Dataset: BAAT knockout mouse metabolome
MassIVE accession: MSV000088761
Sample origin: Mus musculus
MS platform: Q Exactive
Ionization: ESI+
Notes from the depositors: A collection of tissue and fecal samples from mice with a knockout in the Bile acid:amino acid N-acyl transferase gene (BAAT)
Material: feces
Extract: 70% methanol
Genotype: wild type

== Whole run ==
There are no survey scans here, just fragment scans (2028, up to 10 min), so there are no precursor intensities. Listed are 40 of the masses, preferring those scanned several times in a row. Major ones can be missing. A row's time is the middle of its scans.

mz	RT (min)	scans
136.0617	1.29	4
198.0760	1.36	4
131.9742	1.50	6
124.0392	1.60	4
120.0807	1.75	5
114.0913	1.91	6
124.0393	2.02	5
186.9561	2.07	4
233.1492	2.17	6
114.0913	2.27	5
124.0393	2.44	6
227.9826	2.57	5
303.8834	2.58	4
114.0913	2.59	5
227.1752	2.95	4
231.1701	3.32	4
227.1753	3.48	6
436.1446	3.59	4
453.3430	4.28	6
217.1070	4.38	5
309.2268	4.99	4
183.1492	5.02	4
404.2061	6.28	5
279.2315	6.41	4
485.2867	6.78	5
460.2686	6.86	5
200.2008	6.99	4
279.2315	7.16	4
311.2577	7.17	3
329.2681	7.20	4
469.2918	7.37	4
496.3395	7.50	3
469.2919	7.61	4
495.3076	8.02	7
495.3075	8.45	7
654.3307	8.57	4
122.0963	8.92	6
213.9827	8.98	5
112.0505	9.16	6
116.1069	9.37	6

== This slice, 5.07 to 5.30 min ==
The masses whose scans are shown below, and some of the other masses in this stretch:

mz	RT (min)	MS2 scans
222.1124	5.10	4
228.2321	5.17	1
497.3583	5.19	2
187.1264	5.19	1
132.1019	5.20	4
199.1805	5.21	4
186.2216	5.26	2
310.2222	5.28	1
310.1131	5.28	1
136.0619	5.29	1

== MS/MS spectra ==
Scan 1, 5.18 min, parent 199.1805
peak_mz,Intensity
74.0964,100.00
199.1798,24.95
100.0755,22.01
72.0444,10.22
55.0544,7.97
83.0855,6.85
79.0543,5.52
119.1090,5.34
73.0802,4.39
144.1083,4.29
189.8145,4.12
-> Likely formula C11H22N2O ([M+H]+, ion C11H23N2O+). Class: Organic carbonic acids and derivatives.
Peak formulas, by exact mass:
  199.1798 = precursor
  100.0755 = C5H10NO+
  83.0855 = C6H11+
  79.0543 = C6H7+
  74.0964 = C4H12N+
  72.0444 = C3H6NO+
  55.0544 = C4H7+
Ranked candidates for C11H22N2O [M+H]+:
  3-cyclohexyl-1,1-diethylurea, CCN(CC)C(=O)NC1CCCCC1 (0.20)
  not listed (0.80)

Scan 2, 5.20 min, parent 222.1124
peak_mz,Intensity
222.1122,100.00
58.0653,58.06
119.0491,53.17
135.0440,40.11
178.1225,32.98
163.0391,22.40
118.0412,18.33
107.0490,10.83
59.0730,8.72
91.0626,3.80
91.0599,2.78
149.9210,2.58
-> Ion formula C12H16NO3+; adduct and structure open.
Peak formulas, by exact mass:
  222.1122 = precursor
  178.1225 = C11H16NO+
  163.0391 = C9H7O3+
  135.0440 = C8H7O2+
  119.0491 = C8H7O+
  118.0412 = C8H6O+•
  107.0490 = C7H7O+
  58.0653 = C3H8N+

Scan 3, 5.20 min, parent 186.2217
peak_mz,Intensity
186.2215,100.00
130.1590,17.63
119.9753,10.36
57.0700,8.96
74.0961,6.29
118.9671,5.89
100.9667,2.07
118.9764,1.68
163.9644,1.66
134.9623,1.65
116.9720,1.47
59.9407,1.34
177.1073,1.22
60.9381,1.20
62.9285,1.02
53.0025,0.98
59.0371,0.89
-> Ion formula C12H28N+; adduct and structure open. Class: Organonitrogen compounds.
Peak formulas, by exact mass:
  186.2215 = precursor
  130.1590 = C8H20N+
  74.0961 = C4H12N+
  57.0700 = C4H9+

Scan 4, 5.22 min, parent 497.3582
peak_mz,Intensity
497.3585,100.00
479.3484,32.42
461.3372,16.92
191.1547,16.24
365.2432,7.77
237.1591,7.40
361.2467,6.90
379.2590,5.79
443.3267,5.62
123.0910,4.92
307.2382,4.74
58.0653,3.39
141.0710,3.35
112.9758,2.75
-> C27H49N2O6+ fits the precursor's mass; [M+H]+ of C27H48N2O6. Structure not assigned.
Peak formulas, by exact mass:
  497.3585 = precursor
  479.3484 = C27H47N2O5+
  461.3372 = C27H45N2O4+
  443.3267 = C27H43N2O3+
  379.2590 = C21H35N2O4+
  365.2432 = C20H33N2O4+
  307.2382 = C18H31N2O2+
  237.1591 = C13H21N2O2+
  191.1547 = C12H19N2+
  123.0910 = C7H11N2+
  58.0653 = C3H8N+

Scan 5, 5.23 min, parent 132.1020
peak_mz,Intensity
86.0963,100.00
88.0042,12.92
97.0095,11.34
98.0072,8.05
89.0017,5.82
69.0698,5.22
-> Likely formula C6H13NO2 ([M+H]+, ion C6H14NO2+). Class: Carboxylic acids and derivatives.
Peak formulas, by exact mass:
  86.0963 = C5H12N+
  69.0698 = C5H9+
Ranked candidates for C6H13NO2 [M+H]+:
  Leucine, CC(C)CC(N)C(=O)O (0.13)
  Isoleucine, CCC(C)C(N)C(=O)O (0.06)
  Norleucine, CCCCC(N)C(=O)O (0.04)
  not listed (0.77)

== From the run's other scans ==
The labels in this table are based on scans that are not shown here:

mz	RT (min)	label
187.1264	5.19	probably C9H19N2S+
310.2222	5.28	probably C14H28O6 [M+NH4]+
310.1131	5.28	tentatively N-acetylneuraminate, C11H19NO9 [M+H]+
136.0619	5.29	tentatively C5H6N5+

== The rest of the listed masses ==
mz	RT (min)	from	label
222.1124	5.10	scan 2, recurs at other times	C12H16NO3+ (perhaps background, or a peak's tail)
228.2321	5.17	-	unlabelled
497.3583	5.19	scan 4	probably C27H48N2O6 [M+H]+
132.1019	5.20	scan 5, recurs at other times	probably C6H13NO2 [M+H]+ (perhaps background, or a peak's tail)
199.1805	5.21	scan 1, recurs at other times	probably C11H22N2O [M+H]+ (perhaps background, or a peak's tail)
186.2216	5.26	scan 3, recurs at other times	C12H28N+ (perhaps background, or a peak's tail)